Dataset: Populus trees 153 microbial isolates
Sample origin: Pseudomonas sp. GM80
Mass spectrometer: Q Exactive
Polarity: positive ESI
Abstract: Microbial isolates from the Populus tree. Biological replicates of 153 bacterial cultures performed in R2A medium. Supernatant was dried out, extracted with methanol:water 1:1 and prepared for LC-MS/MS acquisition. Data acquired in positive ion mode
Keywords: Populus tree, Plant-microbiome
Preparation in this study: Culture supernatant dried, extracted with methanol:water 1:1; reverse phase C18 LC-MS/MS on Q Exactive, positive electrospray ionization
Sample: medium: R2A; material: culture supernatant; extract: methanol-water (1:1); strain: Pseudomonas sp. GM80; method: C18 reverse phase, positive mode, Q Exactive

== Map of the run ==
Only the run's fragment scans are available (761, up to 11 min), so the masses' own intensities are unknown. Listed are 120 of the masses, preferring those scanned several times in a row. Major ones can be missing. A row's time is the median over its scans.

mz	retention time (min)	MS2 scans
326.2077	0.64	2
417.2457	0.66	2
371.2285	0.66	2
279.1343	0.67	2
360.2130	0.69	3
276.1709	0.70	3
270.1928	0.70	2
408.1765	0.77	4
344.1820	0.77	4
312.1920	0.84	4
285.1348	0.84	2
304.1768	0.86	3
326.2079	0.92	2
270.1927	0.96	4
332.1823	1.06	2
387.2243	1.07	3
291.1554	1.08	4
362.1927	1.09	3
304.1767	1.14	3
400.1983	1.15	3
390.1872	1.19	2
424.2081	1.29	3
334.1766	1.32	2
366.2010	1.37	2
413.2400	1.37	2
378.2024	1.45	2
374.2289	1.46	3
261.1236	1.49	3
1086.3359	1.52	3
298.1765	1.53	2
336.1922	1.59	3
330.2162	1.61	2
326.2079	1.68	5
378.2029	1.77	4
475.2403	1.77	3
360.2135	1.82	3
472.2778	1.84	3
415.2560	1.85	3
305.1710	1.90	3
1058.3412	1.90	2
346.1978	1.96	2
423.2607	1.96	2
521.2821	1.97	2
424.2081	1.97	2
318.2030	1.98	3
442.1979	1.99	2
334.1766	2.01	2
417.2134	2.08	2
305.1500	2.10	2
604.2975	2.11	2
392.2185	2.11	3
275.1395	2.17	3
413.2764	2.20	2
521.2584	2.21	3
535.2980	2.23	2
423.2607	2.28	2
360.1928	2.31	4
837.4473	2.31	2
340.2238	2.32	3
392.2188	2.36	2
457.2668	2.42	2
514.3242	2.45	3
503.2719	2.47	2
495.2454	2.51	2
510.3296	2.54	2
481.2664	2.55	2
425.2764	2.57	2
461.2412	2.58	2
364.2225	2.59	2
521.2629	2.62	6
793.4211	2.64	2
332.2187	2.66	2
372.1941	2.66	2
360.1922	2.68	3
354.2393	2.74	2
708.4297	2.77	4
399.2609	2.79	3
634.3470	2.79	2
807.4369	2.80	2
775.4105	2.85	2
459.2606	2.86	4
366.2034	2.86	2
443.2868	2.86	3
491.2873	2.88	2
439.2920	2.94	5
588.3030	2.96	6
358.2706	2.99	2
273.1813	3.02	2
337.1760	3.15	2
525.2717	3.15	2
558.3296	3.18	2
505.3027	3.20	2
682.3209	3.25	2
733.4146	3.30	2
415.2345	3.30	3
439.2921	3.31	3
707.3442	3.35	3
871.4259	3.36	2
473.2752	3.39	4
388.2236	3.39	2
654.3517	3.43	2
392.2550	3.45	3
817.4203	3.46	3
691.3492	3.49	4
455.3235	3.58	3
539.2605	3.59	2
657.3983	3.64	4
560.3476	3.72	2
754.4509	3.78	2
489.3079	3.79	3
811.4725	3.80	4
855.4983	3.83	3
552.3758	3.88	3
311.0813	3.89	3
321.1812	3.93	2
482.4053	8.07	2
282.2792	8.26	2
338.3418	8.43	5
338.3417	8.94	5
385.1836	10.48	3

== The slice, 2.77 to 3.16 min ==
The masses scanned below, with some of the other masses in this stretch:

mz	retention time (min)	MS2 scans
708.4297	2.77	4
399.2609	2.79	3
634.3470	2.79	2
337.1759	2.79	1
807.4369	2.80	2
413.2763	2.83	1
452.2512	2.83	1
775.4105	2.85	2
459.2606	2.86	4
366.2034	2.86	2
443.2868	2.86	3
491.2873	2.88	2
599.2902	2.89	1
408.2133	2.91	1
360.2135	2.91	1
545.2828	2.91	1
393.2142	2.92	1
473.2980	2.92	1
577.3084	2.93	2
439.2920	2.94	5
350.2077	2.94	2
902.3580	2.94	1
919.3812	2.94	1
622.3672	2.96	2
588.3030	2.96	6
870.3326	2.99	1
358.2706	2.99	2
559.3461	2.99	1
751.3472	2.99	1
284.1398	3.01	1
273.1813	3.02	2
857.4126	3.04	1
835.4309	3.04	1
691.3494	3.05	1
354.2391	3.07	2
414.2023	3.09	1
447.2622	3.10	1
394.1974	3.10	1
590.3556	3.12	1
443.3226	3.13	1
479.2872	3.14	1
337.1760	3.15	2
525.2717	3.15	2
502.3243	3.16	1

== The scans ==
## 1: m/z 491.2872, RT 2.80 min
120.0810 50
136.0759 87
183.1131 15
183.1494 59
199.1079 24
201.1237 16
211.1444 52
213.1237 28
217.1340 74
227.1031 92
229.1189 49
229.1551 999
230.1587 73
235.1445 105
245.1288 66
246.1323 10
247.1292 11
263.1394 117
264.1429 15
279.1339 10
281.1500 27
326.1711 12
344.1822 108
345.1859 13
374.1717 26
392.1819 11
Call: Best ion formula, uncertain: C25H39N4O6+. Estimated probability 0.57.
Peak assignments:
344.1822 = C15H26N3O6+
263.1394 = C14H19N2O3+
245.1288 = C14H17N2O2+
235.1445 = C13H19N2O2+
229.1551 = C11H21N2O3+
229.1189 = C10H17N2O4+
227.1031 = C10H15N2O4+
217.1340 = C13H17N2O+
211.1444 = C11H19N2O2+
183.1494 = C10H19N2O+

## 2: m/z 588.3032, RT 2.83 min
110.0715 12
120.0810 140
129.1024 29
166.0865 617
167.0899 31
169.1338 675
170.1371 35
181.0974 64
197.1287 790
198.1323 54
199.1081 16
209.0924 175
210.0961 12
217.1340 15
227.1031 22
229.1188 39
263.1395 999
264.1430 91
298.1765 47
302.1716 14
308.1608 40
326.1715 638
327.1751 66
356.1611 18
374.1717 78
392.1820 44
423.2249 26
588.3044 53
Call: Likely CC(C)C(NC(=O)C1CCCN1)C(=O)NC(CCC(=O)O)C(=O)N1CCCC1C(=O)NC(Cc1ccccc1)C(=O)O or a close isomer (C29H41N5O8, [M+H]+). Estimated probability 0.80.
Peak assignments:
588.3044 = C29H42N5O8+ precursor
392.1820 = C19H26N3O6+
374.1717 = C19H24N3O5+
326.1715 = C15H24N3O5+
308.1608 = C15H22N3O4+
298.1765 = C14H24N3O4+
263.1395 = C14H19N2O3+
209.0924 = C10H13N2O3+
197.1287 = C10H17N2O2+
181.0974 = C9H13N2O2+
169.1338 = C9H17N2O+
166.0865 = C9H12NO2+

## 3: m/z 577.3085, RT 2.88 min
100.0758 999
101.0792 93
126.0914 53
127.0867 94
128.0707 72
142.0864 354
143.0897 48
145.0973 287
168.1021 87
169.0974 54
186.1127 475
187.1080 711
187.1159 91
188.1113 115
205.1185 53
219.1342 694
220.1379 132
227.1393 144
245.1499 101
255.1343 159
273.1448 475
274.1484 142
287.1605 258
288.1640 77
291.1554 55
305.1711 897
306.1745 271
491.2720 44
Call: By mass alone: 169.0974 C8H13N2O2+, 145.0973 C6H13N2O2+, 142.0864 C7H12NO2+, 128.0707 C6H10NO2+, 127.0867 C6H11N2O+, 126.0914 C7H12NO+, 100.0758 C5H10NO+. Formula: undetermined. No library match.

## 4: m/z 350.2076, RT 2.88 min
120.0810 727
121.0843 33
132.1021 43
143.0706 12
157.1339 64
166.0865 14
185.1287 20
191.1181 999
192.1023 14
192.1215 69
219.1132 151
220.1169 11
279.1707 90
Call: Likely formula C18H27N3O4 ([M+H]+, ion C18H28N3O4+). Estimated probability 0.97.
Ranked candidates for C18H27N3O4 [M+H]+:
Ala-Phe-Leu, CC(C)CC(NC(=O)C(Cc1ccccc1)NC(=O)C(C)N)C(=O)O: 16%
Ala-Phe-Ile, CCC(C)C(NC(=O)C(Cc1ccccc1)NC(=O)C(C)N)C(=O)O: 12%
something else: 72%
Peak assignments:
279.1707 = C15H23N2O3+ (C3H5NO lost)
219.1132 = C12H15N2O2+
191.1181 = C11H15N2O+
157.1339 = C8H17N2O+
132.1021 = C6H14NO2+

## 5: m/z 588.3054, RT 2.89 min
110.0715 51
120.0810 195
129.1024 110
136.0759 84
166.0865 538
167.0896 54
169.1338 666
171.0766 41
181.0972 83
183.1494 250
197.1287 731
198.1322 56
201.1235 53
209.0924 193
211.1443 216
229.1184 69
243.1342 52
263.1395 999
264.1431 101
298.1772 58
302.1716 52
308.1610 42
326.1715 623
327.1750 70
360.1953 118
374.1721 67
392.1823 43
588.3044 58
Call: Likely CC(C)C(NC(=O)C1CCCN1)C(=O)NC(CCC(=O)O)C(=O)N1CCCC1C(=O)NC(Cc1ccccc1)C(=O)O or a close isomer (C29H41N5O8, [M+H]+). Estimated probability 0.78.
Peak assignments:
588.3044 = C29H42N5O8+ precursor
392.1823 = C19H26N3O6+
374.1721 = C19H24N3O5+
360.1953 = C24H26NO2+
326.1715 = C15H24N3O5+
308.1610 = C15H22N3O4+
302.1716 = C13H24N3O5+
298.1772 = C14H24N3O4+
263.1395 = C14H19N2O3+
243.1342 = C11H19N2O4+
229.1184 = C10H17N2O4+
211.1443 = C11H19N2O2+
209.0924 = C10H13N2O3+
201.1235 = C9H17N2O3+
197.1287 = C10H17N2O2+
183.1494 = C10H19N2O+
181.0972 = C9H13N2O2+
171.0766 = C7H11N2O3+
169.1338 = C9H17N2O+
166.0865 = C9H12NO2+
110.0715 = C5H8N3+

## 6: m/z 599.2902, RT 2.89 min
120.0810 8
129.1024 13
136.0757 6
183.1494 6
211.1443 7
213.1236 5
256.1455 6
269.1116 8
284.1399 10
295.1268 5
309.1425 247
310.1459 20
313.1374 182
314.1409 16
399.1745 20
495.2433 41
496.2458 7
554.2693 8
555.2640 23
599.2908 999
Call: Candidate ion formulas, none certain: C31H43N4O6S+ 0.10. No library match.

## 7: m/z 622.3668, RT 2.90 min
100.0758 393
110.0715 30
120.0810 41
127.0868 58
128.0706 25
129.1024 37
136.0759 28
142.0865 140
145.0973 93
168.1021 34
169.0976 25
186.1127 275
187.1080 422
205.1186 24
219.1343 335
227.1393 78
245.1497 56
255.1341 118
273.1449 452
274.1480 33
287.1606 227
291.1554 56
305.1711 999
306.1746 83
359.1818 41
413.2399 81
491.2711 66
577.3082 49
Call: By mass alone: 145.0973 C6H13N2O2+, 142.0865 C7H12NO2+, 127.0868 C6H11N2O+, 100.0758 C5H10NO+. Formula: undetermined. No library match.

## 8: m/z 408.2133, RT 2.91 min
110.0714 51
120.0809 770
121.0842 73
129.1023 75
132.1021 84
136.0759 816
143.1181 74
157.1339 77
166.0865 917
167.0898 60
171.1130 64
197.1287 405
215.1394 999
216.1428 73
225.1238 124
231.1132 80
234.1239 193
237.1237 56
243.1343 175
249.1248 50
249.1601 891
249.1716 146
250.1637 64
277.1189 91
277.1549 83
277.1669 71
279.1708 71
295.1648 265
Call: Tentatively Glu-Leu-Phe, CC(C)CC(NC(=O)C(N)CCC(=O)O)C(=O)NC(Cc1ccccc1)C(=O)O or a related isomer (C20H29N3O6, [M+H]+). Estimated probability 0.52. Class: Polypeptides.
Ranked candidates for C20H29N3O6 [M+H]+:
Glu-Leu-Phe, CC(C)CC(NC(=O)C(N)CCC(=O)O)C(=O)NC(Cc1ccccc1)C(=O)O: 27%
something else: 73%
Peak assignments:
295.1648 = C15H23N2O4+
279.1708 = C15H23N2O3+
277.1549 = C15H21N2O3+
277.1189 = C14H17N2O4+
249.1716 = C15H23NO2+•
249.1601 = C14H21N2O2+
243.1343 = C11H19N2O4+
237.1237 = C12H17N2O3+
234.1239 = C12H16N3O2+
231.1132 = C13H15N2O2+
225.1238 = C11H17N2O3+
215.1394 = C10H19N2O3+
197.1287 = C10H17N2O2+
171.1130 = C8H15N2O2+
166.0865 = C9H12NO2+
157.1339 = C8H17N2O+
143.1181 = C7H15N2O+
132.1021 = C6H14NO2+
110.0714 = C5H8N3+

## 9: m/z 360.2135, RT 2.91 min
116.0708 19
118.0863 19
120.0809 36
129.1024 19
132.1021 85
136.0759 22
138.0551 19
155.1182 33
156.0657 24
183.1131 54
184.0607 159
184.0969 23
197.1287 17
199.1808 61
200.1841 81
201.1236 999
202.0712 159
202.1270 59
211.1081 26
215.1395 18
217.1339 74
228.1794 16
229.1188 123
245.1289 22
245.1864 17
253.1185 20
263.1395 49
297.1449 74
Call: Likely formula C16H29N3O6 ([M+H]+, ion C16H30N3O6+). This scan alone may not settle the call. Estimated probability 0.91.
Peak assignments:
297.1449 = C14H21N2O5+
263.1395 = C14H19N2O3+
229.1188 = C10H17N2O4+
217.1339 = C13H17N2O+
202.0712 = C8H12NO5+
201.1236 = C9H17N2O3+
199.1808 = C11H23N2O+
184.0607 = C8H10NO4+
183.1131 = C9H15N2O2+
132.1021 = C6H14NO2+

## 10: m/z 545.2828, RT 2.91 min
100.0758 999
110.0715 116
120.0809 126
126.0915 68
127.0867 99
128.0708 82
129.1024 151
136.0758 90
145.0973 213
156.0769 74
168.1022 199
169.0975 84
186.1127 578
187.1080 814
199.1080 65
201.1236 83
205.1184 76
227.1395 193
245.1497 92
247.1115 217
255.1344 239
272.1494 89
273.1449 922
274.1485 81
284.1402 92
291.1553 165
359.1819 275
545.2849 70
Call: The ion at 273.1449 would be the monomer if this is a proton-bound dimer. By mass alone: 169.0975 C8H13N2O2+, 156.0769 C6H10N3O2+, 145.0973 C6H13N2O2+, 128.0708 C6H10NO2+, 127.0867 C6H11N2O+, 126.0915 C7H12NO+, 110.0715 C5H8N3+, 100.0758 C5H10NO+. Candidate ion formulas, none certain: C24H41N4O10+ 0.12. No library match.

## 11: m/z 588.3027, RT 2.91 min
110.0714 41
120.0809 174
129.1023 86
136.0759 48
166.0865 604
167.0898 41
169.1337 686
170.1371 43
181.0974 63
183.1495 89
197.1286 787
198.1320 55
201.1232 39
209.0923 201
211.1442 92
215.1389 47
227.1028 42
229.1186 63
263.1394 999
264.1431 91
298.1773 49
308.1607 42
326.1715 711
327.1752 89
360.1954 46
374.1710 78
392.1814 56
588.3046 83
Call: Likely CC(C)C(NC(=O)C1CCCN1)C(=O)NC(CCC(=O)O)C(=O)N1CCCC1C(=O)NC(Cc1ccccc1)C(=O)O or a close isomer (C29H41N5O8, [M+H]+). Estimated probability 0.79.
Peak assignments:
588.3046 = C29H42N5O8+ precursor
392.1814 = C19H26N3O6+
374.1710 = C19H24N3O5+
360.1954 = C24H26NO2+
326.1715 = C15H24N3O5+
308.1607 = C15H22N3O4+
298.1773 = C14H24N3O4+
263.1394 = C14H19N2O3+
229.1186 = C10H17N2O4+
227.1028 = C10H15N2O4+
215.1389 = C10H19N2O3+
211.1442 = C11H19N2O2+
209.0923 = C10H13N2O3+
197.1286 = C10H17N2O2+
183.1495 = C10H19N2O+
181.0974 = C9H13N2O2+
169.1337 = C9H17N2O+
166.0865 = C9H12NO2+
110.0714 = C5H8N3+

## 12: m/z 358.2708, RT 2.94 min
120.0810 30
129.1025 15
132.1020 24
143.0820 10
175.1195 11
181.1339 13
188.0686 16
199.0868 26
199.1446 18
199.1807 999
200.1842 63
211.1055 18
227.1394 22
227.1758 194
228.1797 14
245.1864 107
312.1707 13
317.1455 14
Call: Likely formula C18H35N3O4 ([M+H]+, ion C18H36N3O4+). Estimated probability 0.99.
Ranked candidates for C18H35N3O4 [M+H]+:
Leu-leu-leu, CC(C)CC(N)C(=O)NC(CC(C)C)C(=O)NC(CC(C)C)C(=O)O: 17%
Ile-Ile-Ile, CCC(C)C(N)C(=O)NC(C(=O)NC(C(=O)O)C(C)CC)C(C)CC: 3%
something else: 80%
Peak assignments:
245.1864 = C12H25N2O3+
227.1758 = C12H23N2O2+
199.1807 = C11H23N2O+

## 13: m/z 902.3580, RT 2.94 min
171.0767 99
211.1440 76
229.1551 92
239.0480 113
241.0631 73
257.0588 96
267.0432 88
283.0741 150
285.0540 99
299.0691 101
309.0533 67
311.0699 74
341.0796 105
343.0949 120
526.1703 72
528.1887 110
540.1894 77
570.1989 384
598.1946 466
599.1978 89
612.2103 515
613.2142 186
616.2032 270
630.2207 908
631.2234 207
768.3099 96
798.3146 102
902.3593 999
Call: By mass alone: 171.0767 C7H11N2O3+. Formula: undetermined. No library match.

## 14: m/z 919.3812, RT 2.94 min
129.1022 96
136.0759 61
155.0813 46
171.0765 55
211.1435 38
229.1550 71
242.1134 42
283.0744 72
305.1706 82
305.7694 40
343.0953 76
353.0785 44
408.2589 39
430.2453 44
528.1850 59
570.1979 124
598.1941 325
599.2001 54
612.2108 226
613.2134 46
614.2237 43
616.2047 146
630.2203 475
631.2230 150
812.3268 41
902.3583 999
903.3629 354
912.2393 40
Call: By mass alone: 171.0765 C7H11N2O3+. Formula: undetermined. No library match.

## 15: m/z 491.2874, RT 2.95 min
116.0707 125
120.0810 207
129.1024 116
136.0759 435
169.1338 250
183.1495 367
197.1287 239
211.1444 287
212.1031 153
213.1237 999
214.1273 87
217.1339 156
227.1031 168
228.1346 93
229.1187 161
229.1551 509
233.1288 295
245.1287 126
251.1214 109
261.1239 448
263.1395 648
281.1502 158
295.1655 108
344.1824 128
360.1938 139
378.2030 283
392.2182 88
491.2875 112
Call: Likely formula C25H38N4O6 ([M+H]+, ion C25H39N4O6+). This scan alone may not settle the call. Estimated probability 0.88.
Ranked candidates for C25H38N4O6 [M+H]+:
CCC(C)C(N)C(=O)N1CCCC1C(=O)NC(Cc1ccc(O)cc1)C(=O)NC(C(=O)O)C(C)C (in silico): 9%
CC(C)CC(N)C(=O)N1CCCC1C(=O)NC(Cc1ccc(O)cc1)C(=O)NC(C(=O)O)C(C)C (in silico): 7%
something else: 84%
Peak assignments:
491.2875 = C25H39N4O6+ precursor
392.2182 = C20H30N3O5+ (C5H9NO lost)
378.2030 = C19H28N3O5+
344.1824 = C15H26N3O6+
295.1655 = C15H23N2O4+
281.1502 = C14H21N2O4+
263.1395 = C14H19N2O3+
261.1239 = C14H17N2O3+
245.1287 = C14H17N2O2+
233.1288 = C13H17N2O2+
229.1551 = C11H21N2O3+
229.1187 = C10H17N2O4+
228.1346 = C10H18N3O3+
227.1031 = C10H15N2O4+
217.1339 = C13H17N2O+
213.1237 = C10H17N2O3+
212.1031 = C9H14N3O3+
211.1444 = C11H19N2O2+
197.1287 = C10H17N2O2+
183.1495 = C10H19N2O+
169.1338 = C9H17N2O+
116.0707 = C5H10NO2+

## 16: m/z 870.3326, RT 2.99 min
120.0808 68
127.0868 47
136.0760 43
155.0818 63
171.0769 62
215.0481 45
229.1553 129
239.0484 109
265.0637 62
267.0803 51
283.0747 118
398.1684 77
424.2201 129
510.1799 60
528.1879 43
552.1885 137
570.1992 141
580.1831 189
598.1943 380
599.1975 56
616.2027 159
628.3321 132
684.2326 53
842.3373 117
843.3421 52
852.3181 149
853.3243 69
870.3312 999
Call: Mass differences fit CO to 842.3373. By mass alone: 171.0769 C7H11N2O3+, 155.0818 C7H11N2O2+, 127.0868 C6H11N2O+. Formula: undetermined. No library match.

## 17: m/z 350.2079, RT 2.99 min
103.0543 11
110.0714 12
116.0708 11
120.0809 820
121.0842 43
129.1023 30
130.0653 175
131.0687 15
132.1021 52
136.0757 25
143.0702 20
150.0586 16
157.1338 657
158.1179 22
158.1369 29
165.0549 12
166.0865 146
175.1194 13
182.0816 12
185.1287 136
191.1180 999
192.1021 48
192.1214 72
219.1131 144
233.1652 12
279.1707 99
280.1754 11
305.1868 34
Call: Likely formula C18H27N3O4 ([M+H]+, ion C18H28N3O4+). Estimated probability 0.95.
Peak assignments:
279.1707 = C15H23N2O3+ (C3H5NO lost)
219.1131 = C12H15N2O2+
192.1021 = C11H14NO2+
191.1180 = C11H15N2O+
185.1287 = C9H17N2O2+
166.0865 = C9H12NO2+
157.1338 = C8H17N2O+
132.1021 = C6H14NO2+
130.0653 = C9H8N+

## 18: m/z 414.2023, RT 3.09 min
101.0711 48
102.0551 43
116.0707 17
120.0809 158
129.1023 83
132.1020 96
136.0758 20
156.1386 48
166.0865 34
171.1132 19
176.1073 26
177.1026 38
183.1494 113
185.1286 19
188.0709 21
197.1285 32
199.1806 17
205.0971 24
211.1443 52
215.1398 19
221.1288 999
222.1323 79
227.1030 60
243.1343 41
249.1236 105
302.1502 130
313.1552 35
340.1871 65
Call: Tentatively Thr-Phe-Phe, CC(O)C(N)C(=O)NC(Cc1ccccc1)C(=O)NC(Cc1ccccc1)C(=O)O or a related isomer (C22H27N3O5, [M+H]+). Estimated probability 0.70.
Peak assignments:
302.1502 = C16H20N3O3+
249.1236 = C13H17N2O3+
243.1343 = C11H19N2O4+
227.1030 = C10H15N2O4+
221.1288 = C12H17N2O2+
211.1443 = C11H19N2O2+
183.1494 = C10H19N2O+
156.1386 = C9H18NO+
132.1020 = C6H14NO2+
102.0551 = C4H8NO2+
101.0711 = C4H9N2O+

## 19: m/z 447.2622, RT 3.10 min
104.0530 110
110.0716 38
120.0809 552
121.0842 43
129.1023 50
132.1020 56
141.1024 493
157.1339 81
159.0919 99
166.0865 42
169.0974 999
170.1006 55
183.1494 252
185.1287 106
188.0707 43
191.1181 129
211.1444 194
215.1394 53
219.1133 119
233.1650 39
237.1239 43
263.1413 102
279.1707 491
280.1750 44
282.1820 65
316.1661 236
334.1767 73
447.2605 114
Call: Likely formula C23H34N4O5 ([M+H]+, ion C23H35N4O5+). Estimated probability 0.96. Class: Polypeptides.
Ranked candidates for C23H34N4O5 [M+H]+:
CC(C)CC(NC(=O)C1CCCN1C(=O)C(C)N)C(=O)NC(Cc1ccccc1)C(=O)O (in silico): 7%
CCC(C)C(NC(=O)C1CCCN1C(=O)C(C)N)C(=O)NC(Cc1ccccc1)C(=O)O (in silico): 3%
something else: 90%
Peak assignments:
447.2605 = C23H35N4O5+ precursor
334.1767 = C17H24N3O4+
316.1661 = C17H22N3O3+
282.1820 = C14H24N3O3+
279.1707 = C15H23N2O3+
237.1239 = C12H17N2O3+
219.1133 = C12H15N2O2+
215.1394 = C10H19N2O3+
211.1444 = C11H19N2O2+
191.1181 = C11H15N2O+
188.0707 = C11H10NO2+
185.1287 = C9H17N2O2+
183.1494 = C10H19N2O+
169.0974 = C8H13N2O2+
166.0865 = C9H12NO2+
159.0919 = C10H11N2+
157.1339 = C8H17N2O+
141.1024 = C7H13N2O+
132.1020 = C6H14NO2+

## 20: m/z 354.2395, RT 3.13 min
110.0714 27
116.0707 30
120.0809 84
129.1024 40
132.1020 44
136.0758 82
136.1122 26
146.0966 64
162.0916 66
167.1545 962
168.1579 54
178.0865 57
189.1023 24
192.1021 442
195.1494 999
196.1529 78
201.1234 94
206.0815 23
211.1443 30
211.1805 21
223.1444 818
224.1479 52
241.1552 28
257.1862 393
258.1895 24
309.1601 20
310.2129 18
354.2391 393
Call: Likely formula C18H31N3O4 ([M+H]+, ion C18H32N3O4+). Estimated probability 0.90. Class: Carboxylic acids and derivatives.
Peak assignments:
354.2391 = C18H32N3O4+ precursor
257.1862 = C13H25N2O3+ (C5H7NO lost)
223.1444 = C12H19N2O2+
201.1234 = C9H17N2O3+
195.1494 = C11H19N2O+
192.1021 = C11H14NO2+
178.0865 = C10H12NO2+
167.1545 = C10H19N2+
162.0916 = C10H12NO+
146.0966 = C10H12N+
132.1020 = C6H14NO2+

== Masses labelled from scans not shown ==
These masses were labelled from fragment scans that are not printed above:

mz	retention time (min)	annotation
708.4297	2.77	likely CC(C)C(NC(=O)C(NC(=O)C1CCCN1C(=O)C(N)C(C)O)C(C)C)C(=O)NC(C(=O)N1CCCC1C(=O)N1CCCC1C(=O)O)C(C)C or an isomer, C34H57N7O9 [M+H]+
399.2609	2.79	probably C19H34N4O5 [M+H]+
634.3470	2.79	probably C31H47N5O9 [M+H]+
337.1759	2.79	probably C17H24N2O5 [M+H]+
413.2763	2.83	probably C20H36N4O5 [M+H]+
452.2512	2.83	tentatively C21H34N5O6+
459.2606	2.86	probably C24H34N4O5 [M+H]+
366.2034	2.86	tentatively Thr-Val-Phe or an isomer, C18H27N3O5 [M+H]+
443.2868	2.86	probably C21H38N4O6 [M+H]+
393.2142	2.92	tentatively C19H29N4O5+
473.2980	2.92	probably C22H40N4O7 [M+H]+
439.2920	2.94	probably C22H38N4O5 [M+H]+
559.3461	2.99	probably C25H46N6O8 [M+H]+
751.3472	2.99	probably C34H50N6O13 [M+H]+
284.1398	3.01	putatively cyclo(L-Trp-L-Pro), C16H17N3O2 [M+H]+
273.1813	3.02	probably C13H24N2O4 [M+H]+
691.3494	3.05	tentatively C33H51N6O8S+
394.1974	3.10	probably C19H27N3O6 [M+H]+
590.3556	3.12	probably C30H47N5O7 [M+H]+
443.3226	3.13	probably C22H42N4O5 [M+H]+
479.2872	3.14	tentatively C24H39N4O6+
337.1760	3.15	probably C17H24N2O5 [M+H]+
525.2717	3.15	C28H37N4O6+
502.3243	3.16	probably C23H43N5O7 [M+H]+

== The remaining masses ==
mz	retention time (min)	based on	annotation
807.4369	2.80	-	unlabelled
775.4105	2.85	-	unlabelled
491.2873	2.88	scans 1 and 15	probably C25H38N4O6 [M+H]+
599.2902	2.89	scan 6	unlabelled
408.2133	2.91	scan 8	tentatively Glu-Leu-Phe or an isomer, C20H29N3O6 [M+H]+
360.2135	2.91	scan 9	probably C16H29N3O6 [M+H]+
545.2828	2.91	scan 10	unlabelled
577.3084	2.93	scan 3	unlabelled
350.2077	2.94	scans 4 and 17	probably C18H27N3O4 [M+H]+
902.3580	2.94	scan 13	unlabelled
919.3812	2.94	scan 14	unlabelled
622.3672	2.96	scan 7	unlabelled
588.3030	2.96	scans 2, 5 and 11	likely CC(C)C(NC(=O)C1CCCN1)C(=O)NC(CCC(=O)O)C(=O)N1CCCC1C(=O)NC(Cc1ccccc1)C(=O)O or an isomer, C29H41N5O8 [M+H]+
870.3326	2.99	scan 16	unlabelled
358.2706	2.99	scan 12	probably C18H35N3O4 [M+H]+
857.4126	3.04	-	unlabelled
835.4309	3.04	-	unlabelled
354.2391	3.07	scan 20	probably C18H31N3O4 [M+H]+
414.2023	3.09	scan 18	tentatively Thr-Phe-Phe or an isomer, C22H27N3O5 [M+H]+
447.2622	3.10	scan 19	probably C23H34N4O5 [M+H]+